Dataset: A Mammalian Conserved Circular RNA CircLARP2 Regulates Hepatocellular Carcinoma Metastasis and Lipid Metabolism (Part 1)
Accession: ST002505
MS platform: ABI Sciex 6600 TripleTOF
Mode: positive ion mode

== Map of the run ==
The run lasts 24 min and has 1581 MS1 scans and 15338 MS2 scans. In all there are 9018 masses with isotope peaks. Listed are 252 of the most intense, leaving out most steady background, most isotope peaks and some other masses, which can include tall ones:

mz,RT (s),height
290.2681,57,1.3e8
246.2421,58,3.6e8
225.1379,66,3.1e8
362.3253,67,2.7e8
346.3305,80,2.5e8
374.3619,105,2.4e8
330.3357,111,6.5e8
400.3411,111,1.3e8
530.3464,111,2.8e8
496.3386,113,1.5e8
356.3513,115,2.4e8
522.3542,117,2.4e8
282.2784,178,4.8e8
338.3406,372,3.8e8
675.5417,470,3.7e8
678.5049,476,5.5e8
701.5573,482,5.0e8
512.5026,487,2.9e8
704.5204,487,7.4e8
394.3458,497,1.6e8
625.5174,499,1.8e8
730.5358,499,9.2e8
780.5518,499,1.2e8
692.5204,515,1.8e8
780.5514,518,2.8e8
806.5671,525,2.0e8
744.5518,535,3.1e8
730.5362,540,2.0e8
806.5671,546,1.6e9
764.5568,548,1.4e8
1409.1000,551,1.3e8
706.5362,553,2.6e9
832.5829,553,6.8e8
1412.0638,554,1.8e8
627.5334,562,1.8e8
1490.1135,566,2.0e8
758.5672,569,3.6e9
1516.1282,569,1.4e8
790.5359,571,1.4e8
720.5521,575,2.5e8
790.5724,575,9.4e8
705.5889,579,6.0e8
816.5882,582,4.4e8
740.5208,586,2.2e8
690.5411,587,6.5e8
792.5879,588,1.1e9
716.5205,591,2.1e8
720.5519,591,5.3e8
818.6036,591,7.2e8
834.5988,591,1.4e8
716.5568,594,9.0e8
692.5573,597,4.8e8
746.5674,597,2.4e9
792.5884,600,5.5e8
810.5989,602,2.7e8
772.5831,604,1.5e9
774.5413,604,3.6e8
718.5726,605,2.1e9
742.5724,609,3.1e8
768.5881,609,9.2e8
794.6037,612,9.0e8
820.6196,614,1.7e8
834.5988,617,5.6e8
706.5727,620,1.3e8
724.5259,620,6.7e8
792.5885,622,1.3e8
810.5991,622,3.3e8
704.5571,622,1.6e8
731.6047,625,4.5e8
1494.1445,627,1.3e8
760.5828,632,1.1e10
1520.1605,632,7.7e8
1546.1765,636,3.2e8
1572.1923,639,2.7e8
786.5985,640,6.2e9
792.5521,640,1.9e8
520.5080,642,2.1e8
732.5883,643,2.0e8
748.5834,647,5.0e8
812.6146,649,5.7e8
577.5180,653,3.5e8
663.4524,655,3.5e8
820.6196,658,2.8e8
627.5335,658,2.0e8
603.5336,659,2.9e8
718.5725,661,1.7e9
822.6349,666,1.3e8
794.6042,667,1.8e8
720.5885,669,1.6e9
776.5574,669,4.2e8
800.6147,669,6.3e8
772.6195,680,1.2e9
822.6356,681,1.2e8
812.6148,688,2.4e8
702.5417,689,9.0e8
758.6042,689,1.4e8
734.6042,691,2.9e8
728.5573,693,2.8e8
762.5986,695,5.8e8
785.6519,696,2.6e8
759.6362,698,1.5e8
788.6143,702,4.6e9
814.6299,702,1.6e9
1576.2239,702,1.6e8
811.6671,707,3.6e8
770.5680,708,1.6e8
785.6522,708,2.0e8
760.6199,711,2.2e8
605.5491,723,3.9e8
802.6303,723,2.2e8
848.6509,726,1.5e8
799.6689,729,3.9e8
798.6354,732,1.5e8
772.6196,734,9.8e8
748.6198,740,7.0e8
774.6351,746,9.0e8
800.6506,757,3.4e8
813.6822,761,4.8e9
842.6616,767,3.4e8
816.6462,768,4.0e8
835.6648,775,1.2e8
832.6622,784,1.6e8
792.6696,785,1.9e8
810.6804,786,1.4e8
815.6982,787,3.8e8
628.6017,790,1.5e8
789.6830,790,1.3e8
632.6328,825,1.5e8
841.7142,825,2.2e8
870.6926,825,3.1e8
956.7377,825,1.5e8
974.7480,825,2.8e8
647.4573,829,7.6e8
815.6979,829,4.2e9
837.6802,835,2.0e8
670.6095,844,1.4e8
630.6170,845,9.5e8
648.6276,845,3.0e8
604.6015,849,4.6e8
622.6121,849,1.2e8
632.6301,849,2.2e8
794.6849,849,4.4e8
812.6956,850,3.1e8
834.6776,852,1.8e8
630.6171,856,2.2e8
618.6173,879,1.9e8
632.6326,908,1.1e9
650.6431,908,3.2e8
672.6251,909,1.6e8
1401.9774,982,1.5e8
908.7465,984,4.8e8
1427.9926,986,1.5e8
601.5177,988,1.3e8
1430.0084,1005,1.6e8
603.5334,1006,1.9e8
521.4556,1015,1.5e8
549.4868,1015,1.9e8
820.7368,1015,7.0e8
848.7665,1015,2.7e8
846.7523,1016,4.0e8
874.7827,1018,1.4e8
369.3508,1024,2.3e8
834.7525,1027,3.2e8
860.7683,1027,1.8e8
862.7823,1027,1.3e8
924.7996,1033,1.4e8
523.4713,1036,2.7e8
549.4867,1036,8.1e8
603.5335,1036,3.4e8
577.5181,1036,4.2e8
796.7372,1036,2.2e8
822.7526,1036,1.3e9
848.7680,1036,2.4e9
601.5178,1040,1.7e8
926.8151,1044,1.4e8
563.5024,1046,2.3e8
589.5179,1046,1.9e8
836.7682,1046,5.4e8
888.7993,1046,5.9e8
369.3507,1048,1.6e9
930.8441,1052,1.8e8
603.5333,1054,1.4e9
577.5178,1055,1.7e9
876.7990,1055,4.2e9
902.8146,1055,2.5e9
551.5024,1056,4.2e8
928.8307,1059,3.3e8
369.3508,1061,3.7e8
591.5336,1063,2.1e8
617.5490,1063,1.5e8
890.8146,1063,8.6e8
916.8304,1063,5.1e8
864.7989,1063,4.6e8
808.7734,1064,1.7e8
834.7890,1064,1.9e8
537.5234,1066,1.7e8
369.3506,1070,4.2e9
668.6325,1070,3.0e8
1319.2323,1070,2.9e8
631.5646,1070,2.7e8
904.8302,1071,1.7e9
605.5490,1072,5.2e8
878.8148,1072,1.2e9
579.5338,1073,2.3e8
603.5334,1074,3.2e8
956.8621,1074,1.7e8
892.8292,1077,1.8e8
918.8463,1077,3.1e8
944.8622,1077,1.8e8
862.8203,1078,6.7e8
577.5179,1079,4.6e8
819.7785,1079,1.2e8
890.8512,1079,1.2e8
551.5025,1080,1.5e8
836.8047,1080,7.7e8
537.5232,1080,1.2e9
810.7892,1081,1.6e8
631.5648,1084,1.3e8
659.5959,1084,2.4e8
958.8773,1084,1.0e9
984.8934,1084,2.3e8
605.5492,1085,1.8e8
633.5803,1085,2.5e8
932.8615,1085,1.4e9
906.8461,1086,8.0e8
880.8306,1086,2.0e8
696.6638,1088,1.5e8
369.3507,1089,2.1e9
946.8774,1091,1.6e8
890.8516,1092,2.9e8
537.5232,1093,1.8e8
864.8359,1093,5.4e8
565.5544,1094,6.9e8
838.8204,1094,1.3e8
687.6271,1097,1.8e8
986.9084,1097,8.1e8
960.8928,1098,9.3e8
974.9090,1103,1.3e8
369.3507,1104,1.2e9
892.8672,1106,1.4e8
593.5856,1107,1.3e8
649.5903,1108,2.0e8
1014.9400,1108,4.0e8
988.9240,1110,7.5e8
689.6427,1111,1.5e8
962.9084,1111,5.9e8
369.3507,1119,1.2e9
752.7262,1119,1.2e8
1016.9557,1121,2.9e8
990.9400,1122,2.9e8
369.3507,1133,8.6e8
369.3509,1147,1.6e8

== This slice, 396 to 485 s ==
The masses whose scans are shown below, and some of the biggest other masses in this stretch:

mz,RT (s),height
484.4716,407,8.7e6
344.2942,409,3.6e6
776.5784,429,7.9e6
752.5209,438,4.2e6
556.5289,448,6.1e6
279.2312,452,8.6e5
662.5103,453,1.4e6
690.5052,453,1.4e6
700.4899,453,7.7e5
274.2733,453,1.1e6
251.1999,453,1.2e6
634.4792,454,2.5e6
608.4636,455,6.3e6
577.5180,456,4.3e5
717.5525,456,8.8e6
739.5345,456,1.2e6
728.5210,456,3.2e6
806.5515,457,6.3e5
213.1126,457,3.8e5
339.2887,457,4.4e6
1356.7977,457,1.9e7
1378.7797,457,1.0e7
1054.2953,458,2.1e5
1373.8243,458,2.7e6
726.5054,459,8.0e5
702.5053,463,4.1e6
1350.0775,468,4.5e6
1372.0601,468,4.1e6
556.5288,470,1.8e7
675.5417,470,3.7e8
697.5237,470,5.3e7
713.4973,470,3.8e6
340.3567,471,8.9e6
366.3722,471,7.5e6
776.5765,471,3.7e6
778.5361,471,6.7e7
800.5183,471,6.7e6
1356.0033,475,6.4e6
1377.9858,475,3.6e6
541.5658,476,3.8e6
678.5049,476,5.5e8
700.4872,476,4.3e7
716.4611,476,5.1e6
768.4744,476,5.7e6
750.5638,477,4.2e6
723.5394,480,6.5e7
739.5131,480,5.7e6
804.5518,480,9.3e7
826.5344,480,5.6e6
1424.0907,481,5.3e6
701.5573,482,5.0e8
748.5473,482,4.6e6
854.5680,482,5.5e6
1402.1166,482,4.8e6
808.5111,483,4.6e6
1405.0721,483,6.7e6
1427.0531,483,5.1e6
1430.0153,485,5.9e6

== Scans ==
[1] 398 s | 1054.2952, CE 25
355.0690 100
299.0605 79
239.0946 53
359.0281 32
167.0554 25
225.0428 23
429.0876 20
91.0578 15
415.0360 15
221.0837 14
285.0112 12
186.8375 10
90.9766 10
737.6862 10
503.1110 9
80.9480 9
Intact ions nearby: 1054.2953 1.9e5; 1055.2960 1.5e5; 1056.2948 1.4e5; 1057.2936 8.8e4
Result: Reads as siloxane background ion.

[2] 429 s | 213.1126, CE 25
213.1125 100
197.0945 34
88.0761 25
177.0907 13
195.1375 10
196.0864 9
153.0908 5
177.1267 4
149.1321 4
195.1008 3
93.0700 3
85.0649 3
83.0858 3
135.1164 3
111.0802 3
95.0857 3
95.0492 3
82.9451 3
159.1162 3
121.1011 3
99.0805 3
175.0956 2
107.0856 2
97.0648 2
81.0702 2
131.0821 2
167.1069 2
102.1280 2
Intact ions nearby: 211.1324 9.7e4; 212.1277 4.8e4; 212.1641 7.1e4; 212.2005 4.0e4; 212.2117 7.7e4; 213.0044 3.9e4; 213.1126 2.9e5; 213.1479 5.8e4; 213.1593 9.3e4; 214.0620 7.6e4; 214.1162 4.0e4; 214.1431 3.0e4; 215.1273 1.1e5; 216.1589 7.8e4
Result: Likely formula C12H12N4 ([M+H]+, ion C12H13N4+).

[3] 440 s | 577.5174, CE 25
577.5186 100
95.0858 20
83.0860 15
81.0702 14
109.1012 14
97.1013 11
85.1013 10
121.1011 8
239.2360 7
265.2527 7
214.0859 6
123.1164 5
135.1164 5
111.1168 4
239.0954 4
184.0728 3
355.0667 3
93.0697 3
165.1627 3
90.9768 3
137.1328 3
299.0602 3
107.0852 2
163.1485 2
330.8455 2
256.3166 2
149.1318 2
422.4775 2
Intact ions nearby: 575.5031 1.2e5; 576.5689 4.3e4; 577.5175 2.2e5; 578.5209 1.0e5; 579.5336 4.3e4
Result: Composition C37H69O4+; not identified further. Class: Glycerolipids.
Annotated peaks:
- 81.0702: C6H9+
- 83.0860: C6H11+
- 85.1013: C6H13+
- 93.0697: C7H9+
- 95.0858: C7H11+
- 97.1013: C7H13+
- 107.0852: C8H11+
- 109.1012: C8H13+
- 111.1168: C8H15+
- 121.1011: C9H13+
- 123.1164: C9H15+
- 135.1164: C10H15+
- 137.1328: C10H17+
- 149.1318: C11H17+
- 163.1485: C12H19+
- 265.2527: C18H33O+
- 577.5186: C37H69O4+ (precursor)

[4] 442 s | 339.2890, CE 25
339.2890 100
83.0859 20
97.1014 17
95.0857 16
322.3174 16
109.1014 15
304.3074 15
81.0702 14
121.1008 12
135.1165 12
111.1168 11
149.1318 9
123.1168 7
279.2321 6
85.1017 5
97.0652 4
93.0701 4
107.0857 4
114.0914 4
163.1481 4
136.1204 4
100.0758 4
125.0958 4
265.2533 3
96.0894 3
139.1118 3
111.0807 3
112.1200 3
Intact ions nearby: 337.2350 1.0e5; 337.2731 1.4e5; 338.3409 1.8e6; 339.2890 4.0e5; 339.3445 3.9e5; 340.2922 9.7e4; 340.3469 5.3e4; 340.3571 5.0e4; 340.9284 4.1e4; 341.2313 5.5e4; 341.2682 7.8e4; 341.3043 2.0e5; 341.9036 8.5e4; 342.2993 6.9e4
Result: Composition C21H39O3+; not identified further. Class: Glycerolipids. Possibly formed in the source.
Annotated peaks:
- 81.0702: C6H9+
- 83.0859: C6H11+
- 85.1017: C6H13+
- 93.0701: C7H9+
- 95.0857: C7H11+
- 97.0652: C6H9O+
- 97.1014: C7H13+
- 107.0857: C8H11+
- 109.1014: C8H13+
- 111.0807: C7H11O+
- 111.1168: C8H15+
- 121.1008: C9H13+
- 123.1168: C9H15+
- 125.0958: C8H13O+
- 135.1165: C10H15+
- 139.1118: C9H15O+
- 149.1318: C11H17+
- 163.1481: C12H19+
- 265.2533: C18H33O+ loss of C3H6O2
- 279.2321: C18H31O2+ loss of C3H8O
- 339.2890: C21H39O3+ (precursor)

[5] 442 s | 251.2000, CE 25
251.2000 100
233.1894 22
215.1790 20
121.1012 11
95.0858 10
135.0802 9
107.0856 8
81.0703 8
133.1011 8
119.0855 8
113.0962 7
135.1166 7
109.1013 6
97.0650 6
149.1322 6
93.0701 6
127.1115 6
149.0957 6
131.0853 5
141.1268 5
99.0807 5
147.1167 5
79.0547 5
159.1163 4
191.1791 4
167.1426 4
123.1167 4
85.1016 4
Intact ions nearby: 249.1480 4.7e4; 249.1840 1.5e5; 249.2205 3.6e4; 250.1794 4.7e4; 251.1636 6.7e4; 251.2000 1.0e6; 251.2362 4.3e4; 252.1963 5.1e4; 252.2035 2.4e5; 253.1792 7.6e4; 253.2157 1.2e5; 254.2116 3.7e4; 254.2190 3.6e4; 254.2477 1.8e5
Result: Composition C16H27O2+; not identified further.
Annotated peaks:
- 79.0547: C6H7+
- 81.0703: C6H9+
- 85.1016: C6H13+
- 93.0701: C7H9+
- 95.0858: C7H11+
- 97.0650: C6H9O+
- 99.0807: C6H11O+
- 107.0856: C8H11+
- 109.1013: C8H13+
- 113.0962: C7H13O+
- 119.0855: C9H11+
- 121.1012: C9H13+
- 123.1167: C9H15+
- 127.1115: C8H15O+
- 131.0853: C10H11+
- 133.1011: C10H13+
- 135.0802: C9H11O+
- 135.1166: C10H15+
- 141.1268: C9H17O+
- 147.1167: C11H15+
- 149.0957: C10H13O+
- 149.1322: C11H17+
- 167.1426: C11H19O+ loss of C5H8O
- 191.1791: C14H23+ loss of C2H4O2
- 215.1790: C16H23+ loss of 2 H2O
- 233.1894: C16H25O+ loss of H2O
- 251.2000: C16H27O2+ (precursor)

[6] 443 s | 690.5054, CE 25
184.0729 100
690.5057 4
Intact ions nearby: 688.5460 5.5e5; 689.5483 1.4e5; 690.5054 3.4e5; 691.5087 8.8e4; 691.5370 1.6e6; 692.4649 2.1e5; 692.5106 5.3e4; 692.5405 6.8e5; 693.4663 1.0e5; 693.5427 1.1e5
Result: Likely formula C37H72NO8P ([M+H]+, ion C37H73NO8P+). Class: Glycerophospholipids.
Annotated peaks:
- 184.0729: C5H15NO4P+
- 690.5057: C37H73NO8P+ (precursor)

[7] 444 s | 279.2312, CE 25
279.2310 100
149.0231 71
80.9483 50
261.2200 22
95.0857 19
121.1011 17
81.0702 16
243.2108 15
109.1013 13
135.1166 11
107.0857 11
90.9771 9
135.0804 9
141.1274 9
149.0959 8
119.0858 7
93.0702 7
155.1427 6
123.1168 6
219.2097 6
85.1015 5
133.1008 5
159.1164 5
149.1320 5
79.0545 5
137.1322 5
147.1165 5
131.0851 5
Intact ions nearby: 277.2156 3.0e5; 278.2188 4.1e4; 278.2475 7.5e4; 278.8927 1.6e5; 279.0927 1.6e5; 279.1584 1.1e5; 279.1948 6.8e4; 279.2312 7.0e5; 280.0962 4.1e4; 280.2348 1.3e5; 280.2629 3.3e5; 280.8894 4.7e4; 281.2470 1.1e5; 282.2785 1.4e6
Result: Composition C18H31O2+; not identified further.

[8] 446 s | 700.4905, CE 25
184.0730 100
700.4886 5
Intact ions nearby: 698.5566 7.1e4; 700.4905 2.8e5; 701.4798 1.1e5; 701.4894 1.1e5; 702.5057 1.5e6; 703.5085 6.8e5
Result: Likely formula C38H70NO8P ([M+H]+, ion C38H71NO8P+).
Annotated peaks:
- 184.0730: C5H15NO4P+
- 700.4886: C38H71NO8P+ (precursor)

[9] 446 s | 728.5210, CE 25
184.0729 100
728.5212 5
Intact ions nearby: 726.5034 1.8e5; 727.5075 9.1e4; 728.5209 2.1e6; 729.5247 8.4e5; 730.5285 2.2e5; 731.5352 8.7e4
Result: Lipid PC 32:3 (C40H74NO8P, [M+H]+); chains and positions are not fixed.
Annotated peaks:
- 184.0729: C5H15NO4P+
- 728.5212: C40H75NO8P+ (precursor)

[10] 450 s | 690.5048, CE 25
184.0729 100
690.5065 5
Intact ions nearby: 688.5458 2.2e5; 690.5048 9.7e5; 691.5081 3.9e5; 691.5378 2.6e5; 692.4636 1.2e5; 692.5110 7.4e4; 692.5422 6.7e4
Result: Composition C37H73NO8P+; not identified further.
Annotated peaks:
- 184.0729: C5H15NO4P+
- 690.5065: C37H73NO8P+ (precursor)

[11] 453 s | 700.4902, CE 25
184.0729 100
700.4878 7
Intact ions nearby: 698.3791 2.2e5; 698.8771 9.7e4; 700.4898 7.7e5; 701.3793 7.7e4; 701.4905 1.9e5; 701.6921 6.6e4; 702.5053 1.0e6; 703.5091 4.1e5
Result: phosphatidylcholine; PC 30:3; C38H70NO8P; [M+H]+.
Annotated peaks:
- 184.0729: C5H15NO4P+
- 700.4878: C38H71NO8P+ (precursor)

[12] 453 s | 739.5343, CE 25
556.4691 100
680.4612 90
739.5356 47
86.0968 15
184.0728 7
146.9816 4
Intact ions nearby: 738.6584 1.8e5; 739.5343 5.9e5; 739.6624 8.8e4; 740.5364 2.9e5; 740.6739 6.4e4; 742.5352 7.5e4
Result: Likely formula C39H77N2O7P ([M+Na]+, ion C39H77N2NaO7P+).
Annotated peaks:
- 86.0968: C5H12N+
- 146.9816: C2H5NaO4P+
- 556.4691: C34H63NNaO3+
- 680.4612: C36H68NNaO7P+ loss of C3H9N
- 739.5356: C39H77N2NaO7P+ (precursor)

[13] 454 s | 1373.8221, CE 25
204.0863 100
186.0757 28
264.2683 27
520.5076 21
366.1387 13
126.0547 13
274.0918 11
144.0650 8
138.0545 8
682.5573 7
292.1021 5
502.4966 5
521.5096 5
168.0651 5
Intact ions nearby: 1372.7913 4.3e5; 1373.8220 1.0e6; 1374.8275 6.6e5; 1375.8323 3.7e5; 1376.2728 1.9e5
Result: Likely formula C65H117N3O26 ([M+NH4]+, ion C65H121N4O26+).
Structure candidates for C65H117N3O26 [M+NH4]+, most likely first:
- GM2 d18:1/16:0, CCCCCCCCCCCCCC=CC(O)C(COC1OC(CO)C(OC2OC(CO)C(OC3OC(CO)C(O)C(O)C3NC(C)=O)C(OC3(C(=O)O)CC(O)C(NC(C)=O)C(C(O)C(O)CO)O3)C2O)C(O)C1O)NC(=O)CCCCCCCCCCCCCCC: 44%
- GM2 d20:1/14:0, CCCCCCCCCCCCCCCC=CC(O)C(COC1OC(CO)C(OC2OC(CO)C(OC3OC(CO)C(O)C(O)C3NC(C)=O)C(OC3(C(=O)O)CC(O)C(NC(C)=O)C(C(O)C(O)CO)O3)C2O)C(O)C1O)NC(=O)CCCCCCCCCCCCC: 6%
- something else: 50%
Annotated peaks:
- 126.0547: C6H8NO2+
- 138.0545: C7H8NO2+
- 144.0650: C6H10NO3+
- 168.0651: C8H10NO3+
- 186.0757: C8H12NO4+
- 204.0863: C8H14NO5+
- 264.2683: C18H34N+
- 274.0918: C11H16NO7+
- 292.1021: C11H18NO8+

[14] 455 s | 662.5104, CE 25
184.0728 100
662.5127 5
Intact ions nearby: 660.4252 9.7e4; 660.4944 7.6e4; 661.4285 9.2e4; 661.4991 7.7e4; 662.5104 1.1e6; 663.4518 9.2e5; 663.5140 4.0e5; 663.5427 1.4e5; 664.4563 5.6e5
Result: Level 3: PC O-28:1 | C36H72NO7P | [M+H]+.
Annotated peaks:
- 184.0728: C5H15NO4P+
- 662.5127: C36H73NO7P+ (precursor)

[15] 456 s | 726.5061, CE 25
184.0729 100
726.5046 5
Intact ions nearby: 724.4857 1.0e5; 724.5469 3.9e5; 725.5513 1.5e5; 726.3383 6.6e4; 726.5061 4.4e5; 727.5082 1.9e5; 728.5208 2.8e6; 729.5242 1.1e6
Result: phosphatidylcholine; PC 32:4; C40H72NO8P; [M+H]+.
Annotated peaks:
- 184.0729: C5H15NO4P+
- 726.5046: C40H73NO8P+ (precursor)

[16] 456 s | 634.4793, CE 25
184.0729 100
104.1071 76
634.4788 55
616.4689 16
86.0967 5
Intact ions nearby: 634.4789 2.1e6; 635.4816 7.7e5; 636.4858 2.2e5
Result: Likely formula C34H68NO7P ([M+H]+, ion C34H69NO7P+). Class: Glycerophospholipids.
Annotated peaks:
- 86.0967: C5H12N+
- 104.1071: C5H14NO+
- 184.0729: C5H15NO4P+
- 616.4689: C34H67NO6P+ loss of H2O
- 634.4788: C34H69NO7P+ (precursor)

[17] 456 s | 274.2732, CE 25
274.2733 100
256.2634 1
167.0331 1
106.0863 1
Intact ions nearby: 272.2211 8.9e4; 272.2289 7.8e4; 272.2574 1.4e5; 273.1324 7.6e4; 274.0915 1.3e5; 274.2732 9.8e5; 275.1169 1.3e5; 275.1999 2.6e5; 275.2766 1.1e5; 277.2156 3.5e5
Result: Composition C16H36NO2+; not identified further.
Annotated peaks:
- 106.0863: C4H12NO2+
- 256.2634: C16H34NO+ loss of H2O
- 274.2733: C16H36NO2+ (precursor)

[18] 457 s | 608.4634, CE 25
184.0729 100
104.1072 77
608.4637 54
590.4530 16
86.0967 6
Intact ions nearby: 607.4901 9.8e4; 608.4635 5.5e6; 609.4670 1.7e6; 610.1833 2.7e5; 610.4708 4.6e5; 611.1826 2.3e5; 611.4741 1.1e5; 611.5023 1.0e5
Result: Lipid: LPC 24:0 (C32H66NO7P, [M+H]+). Branching and the place of the chain on the backbone are not determined.
Annotated peaks:
- 86.0967: C5H12N+
- 104.1072: C5H14NO+
- 184.0729: C5H15NO4P+
- 590.4530: C32H65NO6P+ loss of H2O
- 608.4637: C32H67NO7P+ (precursor)

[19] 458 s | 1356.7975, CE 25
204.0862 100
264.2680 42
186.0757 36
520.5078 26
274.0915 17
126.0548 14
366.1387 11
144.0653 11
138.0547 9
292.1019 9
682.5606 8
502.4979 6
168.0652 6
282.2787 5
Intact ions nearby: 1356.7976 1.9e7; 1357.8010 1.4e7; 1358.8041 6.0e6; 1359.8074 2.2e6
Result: Appears at about the same time as scan 13, and together they fit one molecule, C65H117N3O26, as [M+NH4]+ there and [M+H]+ here. So this ion is probably C65H118N3O26+.
Structure candidates for C65H117N3O26 [M+H]+, most likely first:
- GM2 d18:1/16:0, CCCCCCCCCCCCCC=CC(O)C(COC1OC(CO)C(OC2OC(CO)C(OC3OC(CO)C(O)C(O)C3NC(C)=O)C(OC3(C(=O)O)CC(O)C(NC(C)=O)C(C(O)C(O)CO)O3)C2O)C(O)C1O)NC(=O)CCCCCCCCCCCCCCC: 48%
- CCCCCCCCCCCCCC=CC(O)C(COC1OC(CO)C(OC2OC(CO)C(OC3OC(COC4(C(=O)O)CC(O)C(NC(C)=O)C(C(O)C(O)CO)O4)C(O)C(O)C3NC(C)=O)C(O)C2O)C(O)C1O)NC(=O)CCCCCCCCCCCCCCC: 5%
- something else: 47%
Annotated peaks:
- 126.0548: C6H8NO2+
- 138.0547: C7H8NO2+
- 144.0653: C6H10NO3+
- 168.0652: C8H10NO3+
- 186.0757: C8H12NO4+
- 204.0862: C8H14NO5+
- 264.2680: C18H34N+
- 274.0915: C11H16NO7+
- 282.2787: C18H36NO+
- 366.1387: C14H24NO10+
- 502.4979: C34H64NO+

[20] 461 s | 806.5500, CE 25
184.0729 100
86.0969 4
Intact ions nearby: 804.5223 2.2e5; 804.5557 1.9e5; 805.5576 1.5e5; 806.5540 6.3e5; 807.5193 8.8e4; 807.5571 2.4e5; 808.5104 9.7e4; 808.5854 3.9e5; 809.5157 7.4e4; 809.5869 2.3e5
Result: Composition C42H81NO11P+; not identified further. Class: Glycerophospholipids.
Annotated peaks:
- 86.0969: C5H12N+
- 184.0729: C5H15NO4P+

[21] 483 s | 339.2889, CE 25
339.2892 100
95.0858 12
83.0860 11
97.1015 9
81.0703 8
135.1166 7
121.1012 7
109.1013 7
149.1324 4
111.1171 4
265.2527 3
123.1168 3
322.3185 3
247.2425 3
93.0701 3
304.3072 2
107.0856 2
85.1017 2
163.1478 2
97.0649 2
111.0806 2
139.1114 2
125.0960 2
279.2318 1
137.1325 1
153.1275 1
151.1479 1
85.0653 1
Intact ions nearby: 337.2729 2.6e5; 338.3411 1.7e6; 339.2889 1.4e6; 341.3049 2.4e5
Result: Composition C21H39O3+; not identified further. Class: Glycerolipids. Possibly formed in the source.
Annotated peaks:
- 81.0703: C6H9+
- 83.0860: C6H11+
- 85.0653: C5H9O+
- 85.1017: C6H13+
- 93.0701: C7H9+
- 95.0858: C7H11+
- 97.0649: C6H9O+
- 97.1015: C7H13+
- 107.0856: C8H11+
- 109.1013: C8H13+
- 111.0806: C7H11O+
- 111.1171: C8H15+
- 121.1012: C9H13+
- 123.1168: C9H15+
- 125.0960: C8H13O+
- 135.1166: C10H15+
- 137.1325: C10H17+
- 139.1114: C9H15O+
- 149.1324: C11H17+
- 151.1479: C11H19+
- 153.1275: C10H17O+
- 163.1478: C12H19+
- 247.2425: C18H31+ loss of C3H8O3
- 265.2527: C18H33O+ loss of C3H6O2
- 279.2318: C18H31O2+ loss of C3H8O
- 339.2892: C21H39O3+ (precursor)

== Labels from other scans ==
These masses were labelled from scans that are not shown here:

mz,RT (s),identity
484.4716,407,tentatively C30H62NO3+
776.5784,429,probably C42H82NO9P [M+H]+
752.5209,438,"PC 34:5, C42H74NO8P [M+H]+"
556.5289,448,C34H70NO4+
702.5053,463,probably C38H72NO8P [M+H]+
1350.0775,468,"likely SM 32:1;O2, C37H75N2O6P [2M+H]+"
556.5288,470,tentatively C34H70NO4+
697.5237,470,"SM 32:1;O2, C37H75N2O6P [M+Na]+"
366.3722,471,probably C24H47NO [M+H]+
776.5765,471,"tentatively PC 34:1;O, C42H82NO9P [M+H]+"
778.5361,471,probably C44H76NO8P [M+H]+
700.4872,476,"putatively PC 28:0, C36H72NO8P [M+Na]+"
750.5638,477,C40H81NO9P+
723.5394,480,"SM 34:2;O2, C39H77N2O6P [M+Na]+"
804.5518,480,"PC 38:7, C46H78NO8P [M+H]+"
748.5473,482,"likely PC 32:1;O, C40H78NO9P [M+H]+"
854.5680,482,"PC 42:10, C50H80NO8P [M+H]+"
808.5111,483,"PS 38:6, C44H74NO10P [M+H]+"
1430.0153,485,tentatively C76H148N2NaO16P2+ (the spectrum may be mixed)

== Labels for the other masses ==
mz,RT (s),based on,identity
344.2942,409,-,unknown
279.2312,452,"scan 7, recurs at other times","probably C18H31O2+ (perhaps background, or a peak's tail)"
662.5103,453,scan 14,"PC O-28:1, C36H72NO7P [M+H]+"
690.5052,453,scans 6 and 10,probably C37H72NO8P [M+H]+
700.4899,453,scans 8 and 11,"PC 30:3, C38H70NO8P [M+H]+"
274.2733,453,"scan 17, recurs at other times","C16H36NO2+ (perhaps background, or a peak's tail)"
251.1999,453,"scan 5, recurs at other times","C16H27O2+ (perhaps background, or a peak's tail)"
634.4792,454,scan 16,probably C34H68NO7P [M+H]+
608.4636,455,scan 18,"LPC 24:0, C32H66NO7P [M+H]+"
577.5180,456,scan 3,C37H69O4+
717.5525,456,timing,probably [M+H]+ of the molecule that gives 739.5345 (C39H77N2O7P)
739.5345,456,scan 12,probably C39H77N2O7P [M+Na]+
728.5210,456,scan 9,"PC 32:3, C40H74NO8P [M+H]+"
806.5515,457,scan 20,C42H81NO11P+
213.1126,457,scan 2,probably C12H12N4 [M+H]+
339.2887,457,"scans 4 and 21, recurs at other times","C21H39O3+ (perhaps background, or a peak's tail)"
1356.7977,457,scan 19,probably C65H117N3O26 [M+H]+
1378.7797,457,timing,probably [M+Na]+ of the molecule that gives 1356.7977 (C65H117N3O26)
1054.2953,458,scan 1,probably a siloxane background ion
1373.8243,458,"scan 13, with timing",probably [M+NH4]+ of the molecule that gives 1356.7977 (C65H117N3O26)
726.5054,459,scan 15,"PC 32:4, C40H72NO8P [M+H]+"
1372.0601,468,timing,probably [2M+Na]+ of the molecule that gives 697.5237 (SM 32:1;O2)
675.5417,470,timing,probably [M+H]+ of the molecule that gives 697.5237 (SM 32:1;O2)
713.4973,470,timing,probably [M+K]+ of the molecule that gives 697.5237 (SM 32:1;O2)
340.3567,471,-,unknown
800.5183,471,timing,probably [M+Na]+ of the molecule that gives 778.5361 (C44H76NO8P)
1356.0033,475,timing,probably [2M+H]+ of the molecule that gives 700.4872 (putatively PC 28:0)
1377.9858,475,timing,probably [2M+Na]+ of the molecule that gives 700.4872 (putatively PC 28:0)
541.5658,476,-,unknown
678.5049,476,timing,probably [M+H]+ of the molecule that gives 700.4872 (putatively PC 28:0)
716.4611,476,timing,probably [M+K]+ of the molecule that gives 700.4872 (putatively PC 28:0)
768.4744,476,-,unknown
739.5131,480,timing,probably [M+K]+ of the molecule that gives 723.5394 (SM 34:2;O2)
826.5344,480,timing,probably [M+Na]+ of the molecule that gives 804.5518 (PC 38:7)
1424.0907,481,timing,probably [2M+Na]+ of the molecule that gives 723.5394 (SM 34:2;O2)
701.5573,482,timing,probably [M+H]+ of the molecule that gives 723.5394 (SM 34:2;O2)
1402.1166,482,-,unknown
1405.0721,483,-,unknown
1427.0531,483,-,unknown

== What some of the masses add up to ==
- At 456 s, 2 masses probably come from one molecule, C39H77N2O7P: 739.5345 [M+Na]+ and 717.5525 [M+H]+.
- At 457 s, 3 masses probably come from one molecule, C65H117N3O26: 1356.7977 [M+H]+, 1378.7797 [M+Na]+ and 1373.8243 [M+NH4]+.
- At 470 s, 4 masses probably come from one molecule, SM 32:1;O2 (C37H75N2O6P): 697.5237 [M+Na]+, 675.5417 [M+H]+, 713.4973 [M+K]+ and 1372.0601 [2M+Na]+.
- At 471 s, 2 masses probably come from one molecule, C44H76NO8P: 778.5361 [M+H]+ and 800.5183 [M+Na]+.
- At 476 s, 5 masses probably come from one molecule, putatively PC 28:0 (C36H72NO8P): 700.4872 [M+Na]+, 678.5049 [M+H]+, 716.4611 [M+K]+, 1356.0033 [2M+H]+ and 1377.9858 [2M+Na]+.
- At 480 s, 2 masses probably come from one molecule, PC 38:7 (C46H78NO8P): 804.5518 [M+H]+ and 826.5344 [M+Na]+.
- At 480 s, 4 masses probably come from one molecule, SM 34:2;O2 (C39H77N2O6P): 723.5394 [M+Na]+, 701.5573 [M+H]+, 739.5131 [M+K]+ and 1424.0907 [2M+Na]+.